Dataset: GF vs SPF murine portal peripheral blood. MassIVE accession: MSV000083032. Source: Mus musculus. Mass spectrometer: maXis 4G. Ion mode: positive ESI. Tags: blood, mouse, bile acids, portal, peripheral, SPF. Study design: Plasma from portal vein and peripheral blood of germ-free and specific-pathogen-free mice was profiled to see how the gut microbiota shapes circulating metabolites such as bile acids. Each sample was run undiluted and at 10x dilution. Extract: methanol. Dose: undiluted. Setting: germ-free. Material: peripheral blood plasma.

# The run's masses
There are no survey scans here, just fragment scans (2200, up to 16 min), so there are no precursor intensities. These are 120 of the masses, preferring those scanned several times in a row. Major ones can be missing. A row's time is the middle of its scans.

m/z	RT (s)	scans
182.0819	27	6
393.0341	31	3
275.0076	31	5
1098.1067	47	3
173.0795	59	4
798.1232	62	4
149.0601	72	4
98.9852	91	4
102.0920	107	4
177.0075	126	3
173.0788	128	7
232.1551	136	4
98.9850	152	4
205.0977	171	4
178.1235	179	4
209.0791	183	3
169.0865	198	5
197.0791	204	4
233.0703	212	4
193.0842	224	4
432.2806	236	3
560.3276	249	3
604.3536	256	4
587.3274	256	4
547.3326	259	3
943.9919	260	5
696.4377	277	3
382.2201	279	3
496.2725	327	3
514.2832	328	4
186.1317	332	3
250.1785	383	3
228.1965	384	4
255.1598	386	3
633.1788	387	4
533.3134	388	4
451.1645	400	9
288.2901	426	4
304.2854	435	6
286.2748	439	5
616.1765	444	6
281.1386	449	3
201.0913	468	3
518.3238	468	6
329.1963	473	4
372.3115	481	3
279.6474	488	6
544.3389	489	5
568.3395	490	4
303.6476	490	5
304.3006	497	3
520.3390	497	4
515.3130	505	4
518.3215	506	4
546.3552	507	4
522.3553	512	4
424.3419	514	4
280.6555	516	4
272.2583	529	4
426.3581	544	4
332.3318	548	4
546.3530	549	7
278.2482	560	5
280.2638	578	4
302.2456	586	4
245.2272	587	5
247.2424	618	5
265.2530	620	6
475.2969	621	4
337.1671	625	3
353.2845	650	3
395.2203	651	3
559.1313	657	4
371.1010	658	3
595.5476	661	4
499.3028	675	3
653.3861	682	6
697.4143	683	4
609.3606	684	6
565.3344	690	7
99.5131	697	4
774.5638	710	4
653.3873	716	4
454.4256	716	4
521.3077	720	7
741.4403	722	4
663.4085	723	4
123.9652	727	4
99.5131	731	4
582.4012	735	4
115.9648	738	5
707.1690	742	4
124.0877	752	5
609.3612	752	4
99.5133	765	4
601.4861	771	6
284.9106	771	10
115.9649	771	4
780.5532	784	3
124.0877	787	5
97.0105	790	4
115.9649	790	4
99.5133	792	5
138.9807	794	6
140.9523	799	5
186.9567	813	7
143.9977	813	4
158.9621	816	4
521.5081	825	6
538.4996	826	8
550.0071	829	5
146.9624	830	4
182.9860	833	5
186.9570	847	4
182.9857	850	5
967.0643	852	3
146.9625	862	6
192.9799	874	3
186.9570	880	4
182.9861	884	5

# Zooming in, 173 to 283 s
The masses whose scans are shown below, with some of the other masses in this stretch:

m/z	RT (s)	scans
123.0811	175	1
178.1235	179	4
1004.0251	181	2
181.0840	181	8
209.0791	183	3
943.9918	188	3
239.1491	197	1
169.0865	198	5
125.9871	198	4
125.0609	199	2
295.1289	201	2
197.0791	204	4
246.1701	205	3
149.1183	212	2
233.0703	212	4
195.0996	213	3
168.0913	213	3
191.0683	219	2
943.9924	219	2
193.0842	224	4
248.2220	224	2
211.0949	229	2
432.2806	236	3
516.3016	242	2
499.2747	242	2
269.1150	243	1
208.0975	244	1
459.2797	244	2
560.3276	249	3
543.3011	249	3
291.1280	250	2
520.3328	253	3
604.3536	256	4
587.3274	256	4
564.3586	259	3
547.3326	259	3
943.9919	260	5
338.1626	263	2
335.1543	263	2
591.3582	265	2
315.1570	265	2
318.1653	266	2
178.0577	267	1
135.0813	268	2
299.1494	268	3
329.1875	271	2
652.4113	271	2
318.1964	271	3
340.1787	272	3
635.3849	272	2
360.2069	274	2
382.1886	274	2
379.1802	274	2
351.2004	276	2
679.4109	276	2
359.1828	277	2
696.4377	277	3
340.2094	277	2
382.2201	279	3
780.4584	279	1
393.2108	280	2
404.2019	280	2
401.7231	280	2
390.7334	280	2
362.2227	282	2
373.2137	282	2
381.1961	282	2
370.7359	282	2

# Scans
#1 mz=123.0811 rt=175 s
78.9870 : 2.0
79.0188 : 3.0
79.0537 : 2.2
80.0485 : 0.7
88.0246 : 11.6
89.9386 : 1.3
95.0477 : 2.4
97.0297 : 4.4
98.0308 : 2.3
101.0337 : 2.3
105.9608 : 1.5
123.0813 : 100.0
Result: By mass alone: 79.0537 C6H7+, 79.0188 C5H3O+.

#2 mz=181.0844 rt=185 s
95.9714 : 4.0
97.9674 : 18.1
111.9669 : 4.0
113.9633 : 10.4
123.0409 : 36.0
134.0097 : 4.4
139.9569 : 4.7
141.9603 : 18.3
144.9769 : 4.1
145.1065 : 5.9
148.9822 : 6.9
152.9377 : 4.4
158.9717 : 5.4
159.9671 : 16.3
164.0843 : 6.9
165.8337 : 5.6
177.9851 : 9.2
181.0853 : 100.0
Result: Reads as inorganic or metal-containing ion. A better scan would help confirm this. (p = 0.73)

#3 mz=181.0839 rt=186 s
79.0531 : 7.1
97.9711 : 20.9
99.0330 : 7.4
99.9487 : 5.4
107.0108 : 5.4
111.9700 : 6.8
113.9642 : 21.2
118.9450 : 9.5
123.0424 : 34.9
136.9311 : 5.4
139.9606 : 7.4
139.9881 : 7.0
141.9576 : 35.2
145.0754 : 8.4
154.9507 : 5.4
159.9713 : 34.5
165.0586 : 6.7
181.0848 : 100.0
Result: Reads as inorganic or metal-containing ion. A better scan would help confirm this. (p = 0.78)

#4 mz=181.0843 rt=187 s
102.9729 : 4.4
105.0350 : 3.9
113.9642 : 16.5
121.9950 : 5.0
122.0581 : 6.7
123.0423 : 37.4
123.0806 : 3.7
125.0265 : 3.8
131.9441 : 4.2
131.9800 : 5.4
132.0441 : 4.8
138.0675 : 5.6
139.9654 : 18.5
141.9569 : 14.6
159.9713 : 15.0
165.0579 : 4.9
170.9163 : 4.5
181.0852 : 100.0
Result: Reads as inorganic or metal-containing ion. A better scan would help confirm this. (p = 0.73)

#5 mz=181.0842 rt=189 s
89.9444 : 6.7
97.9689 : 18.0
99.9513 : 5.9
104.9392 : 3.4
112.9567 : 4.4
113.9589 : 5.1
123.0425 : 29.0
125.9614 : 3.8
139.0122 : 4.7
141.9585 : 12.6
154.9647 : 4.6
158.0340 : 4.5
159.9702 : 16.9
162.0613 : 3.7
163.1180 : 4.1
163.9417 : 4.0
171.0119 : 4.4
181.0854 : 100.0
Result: Reads as inorganic or metal-containing ion. A better scan would help confirm this. (p = 0.74)

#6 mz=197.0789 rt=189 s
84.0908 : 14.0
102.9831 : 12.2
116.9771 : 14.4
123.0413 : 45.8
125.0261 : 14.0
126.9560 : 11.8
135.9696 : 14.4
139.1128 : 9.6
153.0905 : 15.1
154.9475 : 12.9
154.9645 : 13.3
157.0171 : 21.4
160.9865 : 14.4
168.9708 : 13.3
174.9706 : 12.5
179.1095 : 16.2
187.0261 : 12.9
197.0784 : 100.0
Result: Precursor loses CO2 to 153.0905.

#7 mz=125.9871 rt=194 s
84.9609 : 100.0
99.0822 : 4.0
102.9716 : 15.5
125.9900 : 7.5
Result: Reads as calcium adduct ion (CaC3H4NO2+). A better scan would help confirm this. (p = 0.65)

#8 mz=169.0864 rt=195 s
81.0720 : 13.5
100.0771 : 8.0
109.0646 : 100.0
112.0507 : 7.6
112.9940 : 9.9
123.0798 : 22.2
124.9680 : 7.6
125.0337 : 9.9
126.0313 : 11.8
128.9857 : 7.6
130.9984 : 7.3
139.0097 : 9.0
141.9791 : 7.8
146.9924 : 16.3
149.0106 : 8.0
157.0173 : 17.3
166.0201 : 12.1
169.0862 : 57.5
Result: Ion formula probably C9H13O3+. (p = 0.85)

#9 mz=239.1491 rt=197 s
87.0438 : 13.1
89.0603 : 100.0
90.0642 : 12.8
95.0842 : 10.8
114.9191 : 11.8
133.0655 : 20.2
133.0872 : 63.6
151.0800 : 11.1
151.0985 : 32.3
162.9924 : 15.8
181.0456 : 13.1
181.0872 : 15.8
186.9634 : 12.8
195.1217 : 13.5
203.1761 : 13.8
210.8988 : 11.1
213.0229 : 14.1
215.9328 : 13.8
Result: Likely formula C10H22O6 ([M+H]+, ion C10H23O6+).

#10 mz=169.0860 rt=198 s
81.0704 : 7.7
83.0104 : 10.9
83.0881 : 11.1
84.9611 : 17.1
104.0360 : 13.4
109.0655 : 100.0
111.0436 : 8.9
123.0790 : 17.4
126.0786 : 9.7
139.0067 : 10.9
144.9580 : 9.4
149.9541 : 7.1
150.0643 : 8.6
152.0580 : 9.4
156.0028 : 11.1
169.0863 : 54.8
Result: Precursor loses C2H4O2 to 109.0655. Likely formula C9H12O3 ([M+H]+, ion C9H13O3+). (p = 0.74).
Possible structures for C9H12O3 [M+H]+ (probability):
0.05 2-(5-oxocyclopenten-1-yl)ethyl acetate, CC(=O)OCCC1=CCCC1=O
0.04 methyl 2-methyl-4-oxocyclohex-2-ene-1-carboxylate, COC(=O)C1CCC(=O)C=C1C
0.04 (1,5-dimethyl-4-oxocyclopent-2-en-1-yl) acetate, CC(=O)OC1(C)C=CC(=O)C1C
0.87 none of these

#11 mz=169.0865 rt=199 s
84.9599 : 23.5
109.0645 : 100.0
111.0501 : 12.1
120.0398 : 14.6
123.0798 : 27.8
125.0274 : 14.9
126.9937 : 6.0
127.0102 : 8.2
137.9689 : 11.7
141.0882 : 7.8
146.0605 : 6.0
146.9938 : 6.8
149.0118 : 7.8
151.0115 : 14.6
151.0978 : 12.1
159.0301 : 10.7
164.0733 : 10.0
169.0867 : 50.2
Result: Likely formula C9H12O3 ([M+H]+, ion C9H13O3+).

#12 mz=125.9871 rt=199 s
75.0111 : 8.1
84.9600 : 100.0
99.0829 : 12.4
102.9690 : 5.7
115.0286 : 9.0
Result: Reads as calcium adduct ion (CaC3H4NO2+). A better scan would help confirm this. (p = 0.84)

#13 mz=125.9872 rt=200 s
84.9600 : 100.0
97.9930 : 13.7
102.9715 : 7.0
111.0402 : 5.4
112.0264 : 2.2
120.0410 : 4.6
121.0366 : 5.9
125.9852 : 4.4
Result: Reads as inorganic or metal-containing ion. (p = 0.80)

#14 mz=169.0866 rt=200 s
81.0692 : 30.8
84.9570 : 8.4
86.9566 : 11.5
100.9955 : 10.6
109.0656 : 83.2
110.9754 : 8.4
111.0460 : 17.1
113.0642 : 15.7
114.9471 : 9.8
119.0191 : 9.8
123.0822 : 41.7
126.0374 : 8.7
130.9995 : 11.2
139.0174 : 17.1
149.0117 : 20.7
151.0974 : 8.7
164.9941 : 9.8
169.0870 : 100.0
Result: Precursor loses CH2O2 to 123.0822, C2H4O2 to 109.0656. Ion formula C9H13O3+; adduct and structure open. A better scan would help confirm this.

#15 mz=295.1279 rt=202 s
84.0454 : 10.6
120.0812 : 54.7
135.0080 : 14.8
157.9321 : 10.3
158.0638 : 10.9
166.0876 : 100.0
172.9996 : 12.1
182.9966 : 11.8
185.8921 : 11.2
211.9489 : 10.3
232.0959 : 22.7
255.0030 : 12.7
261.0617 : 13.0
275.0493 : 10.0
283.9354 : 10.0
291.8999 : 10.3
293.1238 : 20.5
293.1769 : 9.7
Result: Fragments: 166.0876 C9H12NO2+, 120.0812 C8H10N+, 84.0454 C4H6NO+. [M+H]+ of C14H18N2O5; best candidate, uncertain: Glutamylphenylalanine, NC(CCC(=O)NC(Cc1ccccc1)C(=O)O)C(=O)O. (p = 0.58). Likely class: Carboxylic acids and derivatives.
Possible structures for C14H18N2O5 [M+H]+ (probability):
0.58 Glutamylphenylalanine, NC(CCC(=O)NC(Cc1ccccc1)C(=O)O)C(=O)O
0.06 4-amino-4-[(1-carboxy-2-phenylethyl)carbamoyl]butanoic acid, NC(CCC(=O)O)C(=O)NC(Cc1ccccc1)C(=O)O
0.36 none of these

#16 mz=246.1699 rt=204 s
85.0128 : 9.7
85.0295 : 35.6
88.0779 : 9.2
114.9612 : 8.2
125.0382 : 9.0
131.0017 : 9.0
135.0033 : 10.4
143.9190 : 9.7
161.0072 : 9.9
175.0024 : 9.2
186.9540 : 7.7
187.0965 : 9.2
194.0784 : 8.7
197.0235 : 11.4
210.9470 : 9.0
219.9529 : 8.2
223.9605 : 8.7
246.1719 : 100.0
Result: Precursor loses C3H9N to 187.0965. Fragments: 187.0965 C9H15O4+, 85.0295 C4H5O2+. Ion formula probably C12H24NO4+.

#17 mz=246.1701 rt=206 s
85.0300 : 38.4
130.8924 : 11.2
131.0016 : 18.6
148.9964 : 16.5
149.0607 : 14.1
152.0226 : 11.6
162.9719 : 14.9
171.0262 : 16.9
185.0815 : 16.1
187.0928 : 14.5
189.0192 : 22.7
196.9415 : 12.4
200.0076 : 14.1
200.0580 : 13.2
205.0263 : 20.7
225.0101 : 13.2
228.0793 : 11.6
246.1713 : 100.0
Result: Ion formula probably C12H24NO4+. A better scan would help confirm this. Much of the strong signal is not assigned to this ion.

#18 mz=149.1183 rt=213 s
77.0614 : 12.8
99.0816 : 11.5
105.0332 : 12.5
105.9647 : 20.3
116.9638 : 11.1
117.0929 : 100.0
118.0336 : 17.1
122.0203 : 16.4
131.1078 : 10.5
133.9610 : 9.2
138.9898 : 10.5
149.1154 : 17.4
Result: Precursor loses H2O to 131.1078, CH4O to 117.0929. By mass alone: 131.1078 C7H15O2+.

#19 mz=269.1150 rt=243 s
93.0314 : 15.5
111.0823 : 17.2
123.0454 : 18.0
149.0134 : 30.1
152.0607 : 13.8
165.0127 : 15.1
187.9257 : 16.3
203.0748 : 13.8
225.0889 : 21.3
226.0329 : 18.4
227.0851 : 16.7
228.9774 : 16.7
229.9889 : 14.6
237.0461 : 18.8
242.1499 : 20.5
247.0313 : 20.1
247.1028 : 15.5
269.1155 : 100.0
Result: By mass alone: 123.0454 C7H7O2+.

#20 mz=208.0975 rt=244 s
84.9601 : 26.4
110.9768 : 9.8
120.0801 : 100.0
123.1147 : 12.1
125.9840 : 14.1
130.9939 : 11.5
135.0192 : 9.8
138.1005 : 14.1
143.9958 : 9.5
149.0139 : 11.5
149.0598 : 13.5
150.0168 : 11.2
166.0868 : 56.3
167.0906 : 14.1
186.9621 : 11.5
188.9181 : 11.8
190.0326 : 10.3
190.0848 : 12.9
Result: Precursor loses C2H2O to 166.0868. Assigned ions: 166.0868 C9H12NO2+, 149.0598 C9H9O2+. Likely formula C11H13NO3 ([M+H]+, ion C11H14NO3+).

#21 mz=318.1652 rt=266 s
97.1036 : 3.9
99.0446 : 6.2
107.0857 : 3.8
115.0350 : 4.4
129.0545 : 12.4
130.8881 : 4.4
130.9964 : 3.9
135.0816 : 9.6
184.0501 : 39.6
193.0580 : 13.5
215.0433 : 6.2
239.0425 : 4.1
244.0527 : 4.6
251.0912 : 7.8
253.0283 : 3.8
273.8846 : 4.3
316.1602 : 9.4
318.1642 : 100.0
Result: By mass alone: 135.0816 C9H11O+, 107.0857 C8H11+.

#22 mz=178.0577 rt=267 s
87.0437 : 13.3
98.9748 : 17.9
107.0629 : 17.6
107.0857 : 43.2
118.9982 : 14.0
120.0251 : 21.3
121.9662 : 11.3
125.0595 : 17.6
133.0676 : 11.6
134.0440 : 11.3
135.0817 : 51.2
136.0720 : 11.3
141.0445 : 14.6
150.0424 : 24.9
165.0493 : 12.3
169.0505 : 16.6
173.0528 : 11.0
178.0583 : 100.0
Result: By mass alone: 87.0437 C4H7O2+.

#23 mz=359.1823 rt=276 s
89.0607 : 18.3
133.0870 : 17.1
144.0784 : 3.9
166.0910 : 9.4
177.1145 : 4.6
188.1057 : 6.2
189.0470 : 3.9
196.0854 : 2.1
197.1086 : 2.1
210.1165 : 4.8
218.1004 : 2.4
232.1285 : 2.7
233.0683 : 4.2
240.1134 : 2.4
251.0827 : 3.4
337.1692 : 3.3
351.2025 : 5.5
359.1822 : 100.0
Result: By mass alone: 133.0870 C6H13O3+, 89.0607 C4H9O2+. Commonly read as 133.0870 (polyethylene glycol unit), 89.0607 (polyethylene glycol unit), though other structures fit.

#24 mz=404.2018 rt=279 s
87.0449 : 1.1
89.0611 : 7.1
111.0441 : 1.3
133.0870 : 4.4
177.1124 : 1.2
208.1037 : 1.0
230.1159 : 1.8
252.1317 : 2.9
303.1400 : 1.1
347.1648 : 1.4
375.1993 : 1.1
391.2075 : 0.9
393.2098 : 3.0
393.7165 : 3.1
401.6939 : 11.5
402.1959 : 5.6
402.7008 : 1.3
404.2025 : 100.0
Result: By mass alone: 133.0870 C6H13O3+, 89.0611 C4H9O2+, 87.0449 C4H7O2+. Commonly read as 133.0870 (polyethylene glycol unit), 89.0611 (polyethylene glycol unit), though other structures fit.

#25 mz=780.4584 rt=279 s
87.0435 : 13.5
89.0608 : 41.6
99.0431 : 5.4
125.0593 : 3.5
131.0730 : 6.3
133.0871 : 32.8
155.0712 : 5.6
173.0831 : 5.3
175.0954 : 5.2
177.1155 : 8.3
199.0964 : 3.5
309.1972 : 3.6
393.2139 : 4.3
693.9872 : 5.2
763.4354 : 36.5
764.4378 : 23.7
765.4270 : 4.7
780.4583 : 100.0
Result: Precursor loses NH3 to 763.4354. By mass alone: 133.0871 C6H13O3+, 89.0608 C4H9O2+. Commonly read as 133.0871 (polyethylene glycol unit), 89.0608 (polyethylene glycol unit), though other structures fit.

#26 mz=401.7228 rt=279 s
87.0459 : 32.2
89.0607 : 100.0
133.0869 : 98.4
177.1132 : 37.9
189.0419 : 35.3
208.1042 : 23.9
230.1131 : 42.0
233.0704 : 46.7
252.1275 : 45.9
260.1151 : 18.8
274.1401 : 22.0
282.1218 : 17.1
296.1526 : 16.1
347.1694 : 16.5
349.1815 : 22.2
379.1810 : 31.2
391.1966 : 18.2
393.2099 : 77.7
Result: By mass alone: 133.0869 C6H13O3+, 89.0607 C4H9O2+. Commonly read as 133.0869 (polyethylene glycol unit), 89.0607 (polyethylene glycol unit), though other structures fit.

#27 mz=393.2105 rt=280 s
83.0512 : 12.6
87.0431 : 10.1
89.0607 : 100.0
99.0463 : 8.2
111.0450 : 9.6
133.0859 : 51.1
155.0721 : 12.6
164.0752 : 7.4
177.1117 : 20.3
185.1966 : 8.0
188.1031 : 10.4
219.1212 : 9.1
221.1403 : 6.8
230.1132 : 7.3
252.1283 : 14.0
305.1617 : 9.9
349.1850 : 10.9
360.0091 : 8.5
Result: By mass alone: 111.0450 C6H7O2+, 89.0607 C4H9O2+. Commonly read as 89.0607 (polyethylene glycol unit), though other structures fit.

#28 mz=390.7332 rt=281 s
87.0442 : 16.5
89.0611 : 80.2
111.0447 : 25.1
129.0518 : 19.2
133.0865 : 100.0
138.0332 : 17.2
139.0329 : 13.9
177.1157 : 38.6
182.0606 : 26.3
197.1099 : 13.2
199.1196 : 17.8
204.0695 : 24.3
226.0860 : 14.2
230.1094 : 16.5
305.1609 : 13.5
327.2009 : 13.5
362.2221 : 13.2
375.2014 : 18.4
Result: By mass alone: 111.0447 C6H7O2+, 89.0611 C4H9O2+, 87.0442 C4H7O2+. Commonly read as 89.0611 (polyethylene glycol unit), though other structures fit.

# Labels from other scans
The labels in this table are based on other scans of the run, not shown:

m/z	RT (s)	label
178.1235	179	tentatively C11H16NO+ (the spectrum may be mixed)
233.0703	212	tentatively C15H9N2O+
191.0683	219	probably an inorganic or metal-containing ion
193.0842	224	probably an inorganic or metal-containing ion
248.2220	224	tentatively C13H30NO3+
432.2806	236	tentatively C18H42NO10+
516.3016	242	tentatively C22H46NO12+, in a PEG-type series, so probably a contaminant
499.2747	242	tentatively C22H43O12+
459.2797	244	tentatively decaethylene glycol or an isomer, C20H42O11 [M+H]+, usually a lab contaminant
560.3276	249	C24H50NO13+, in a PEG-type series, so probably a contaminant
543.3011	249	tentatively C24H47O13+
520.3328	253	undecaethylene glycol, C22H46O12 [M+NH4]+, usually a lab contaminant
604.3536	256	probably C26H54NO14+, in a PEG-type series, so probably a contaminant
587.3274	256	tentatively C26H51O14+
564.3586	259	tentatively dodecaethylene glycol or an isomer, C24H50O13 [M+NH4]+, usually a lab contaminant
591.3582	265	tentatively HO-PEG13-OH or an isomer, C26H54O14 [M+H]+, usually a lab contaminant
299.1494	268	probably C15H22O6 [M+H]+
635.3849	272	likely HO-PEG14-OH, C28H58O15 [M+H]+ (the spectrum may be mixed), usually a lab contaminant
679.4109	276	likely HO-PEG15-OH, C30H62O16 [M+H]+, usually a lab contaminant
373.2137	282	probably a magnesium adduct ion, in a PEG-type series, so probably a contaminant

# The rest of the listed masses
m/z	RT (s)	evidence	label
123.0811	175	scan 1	no label
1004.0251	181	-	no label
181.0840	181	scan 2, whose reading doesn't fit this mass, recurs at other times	no label (perhaps background, or a peak's tail)
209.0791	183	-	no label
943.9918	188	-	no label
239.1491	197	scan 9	probably C10H22O6 [M+H]+, in a PEG-type series, so probably a contaminant
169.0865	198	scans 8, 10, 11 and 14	probably C9H12O3 [M+H]+
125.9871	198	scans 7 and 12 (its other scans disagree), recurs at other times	probably a calcium adduct ion (perhaps background, or a peak's tail)
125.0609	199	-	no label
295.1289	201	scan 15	tentatively Glutamylphenylalanine, C14H18N2O5 [M+H]+
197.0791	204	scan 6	no label
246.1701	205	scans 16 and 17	tentatively C12H24NO4+
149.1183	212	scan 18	no label
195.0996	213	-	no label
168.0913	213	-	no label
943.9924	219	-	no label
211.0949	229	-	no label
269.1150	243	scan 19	no label
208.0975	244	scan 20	probably C11H13NO3 [M+H]+
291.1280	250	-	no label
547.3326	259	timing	probably [M+H]+ of the molecule that gives 564.3586 (tentatively dodecaethylene glycol or an isomer), usually a lab contaminant
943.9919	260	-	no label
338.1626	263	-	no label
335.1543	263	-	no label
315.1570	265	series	likely an ethoxylated polymer, in a series 44.026 Da apart in neutral mass
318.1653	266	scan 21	no label
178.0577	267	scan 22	no label
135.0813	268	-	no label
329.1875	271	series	likely an ethoxylated polymer, in a series 44.026 Da apart in neutral mass
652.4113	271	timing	probably [M+NH4]+ of the molecule that gives 635.3849 (likely HO-PEG14-OH), usually a lab contaminant
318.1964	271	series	likely an ethoxylated polymer, in a series 44.026 Da apart in neutral mass
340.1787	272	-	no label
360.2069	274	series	likely an ethoxylated polymer, in a series 44.026 Da apart in neutral mass
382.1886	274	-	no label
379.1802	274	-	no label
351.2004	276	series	likely an ethoxylated polymer, in a series 44.026 Da apart in neutral mass
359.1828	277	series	likely an ethoxylated polymer, in a series 44.026 Da apart in neutral mass
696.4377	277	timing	probably [M+NH4]+ of the molecule that gives 679.4109 (likely HO-PEG15-OH), usually a lab contaminant
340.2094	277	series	likely an ethoxylated polymer, in a series 44.026 Da apart in neutral mass
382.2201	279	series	likely an ethoxylated polymer, in a series 44.026 Da apart in neutral mass
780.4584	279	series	likely an ethoxylated polymer, in a series 44.026 Da apart in neutral mass
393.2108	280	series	likely an ethoxylated polymer, in a series 44.026 Da apart in neutral mass
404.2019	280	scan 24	no label
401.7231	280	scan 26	no label
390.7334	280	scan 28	no label
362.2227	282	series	likely an ethoxylated polymer, in a series 44.026 Da apart in neutral mass
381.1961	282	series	likely an ethoxylated polymer, in a series 44.026 Da apart in neutral mass
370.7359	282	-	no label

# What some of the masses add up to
- At 259 s, 2 masses probably come from one molecule, tentatively dodecaethylene glycol or an isomer (C24H50O13), usually a lab contaminant: 564.3586 [M+NH4]+ and 547.3326 [M+H]+.
- At 272 s, 2 masses probably come from one molecule, likely HO-PEG14-OH (C28H58O15), usually a lab contaminant: 635.3849 [M+H]+ and 652.4113 [M+NH4]+.
- At 276 s, 2 masses probably come from one molecule, likely HO-PEG15-OH (C30H62O16), usually a lab contaminant: 679.4109 [M+H]+ and 696.4377 [M+NH4]+.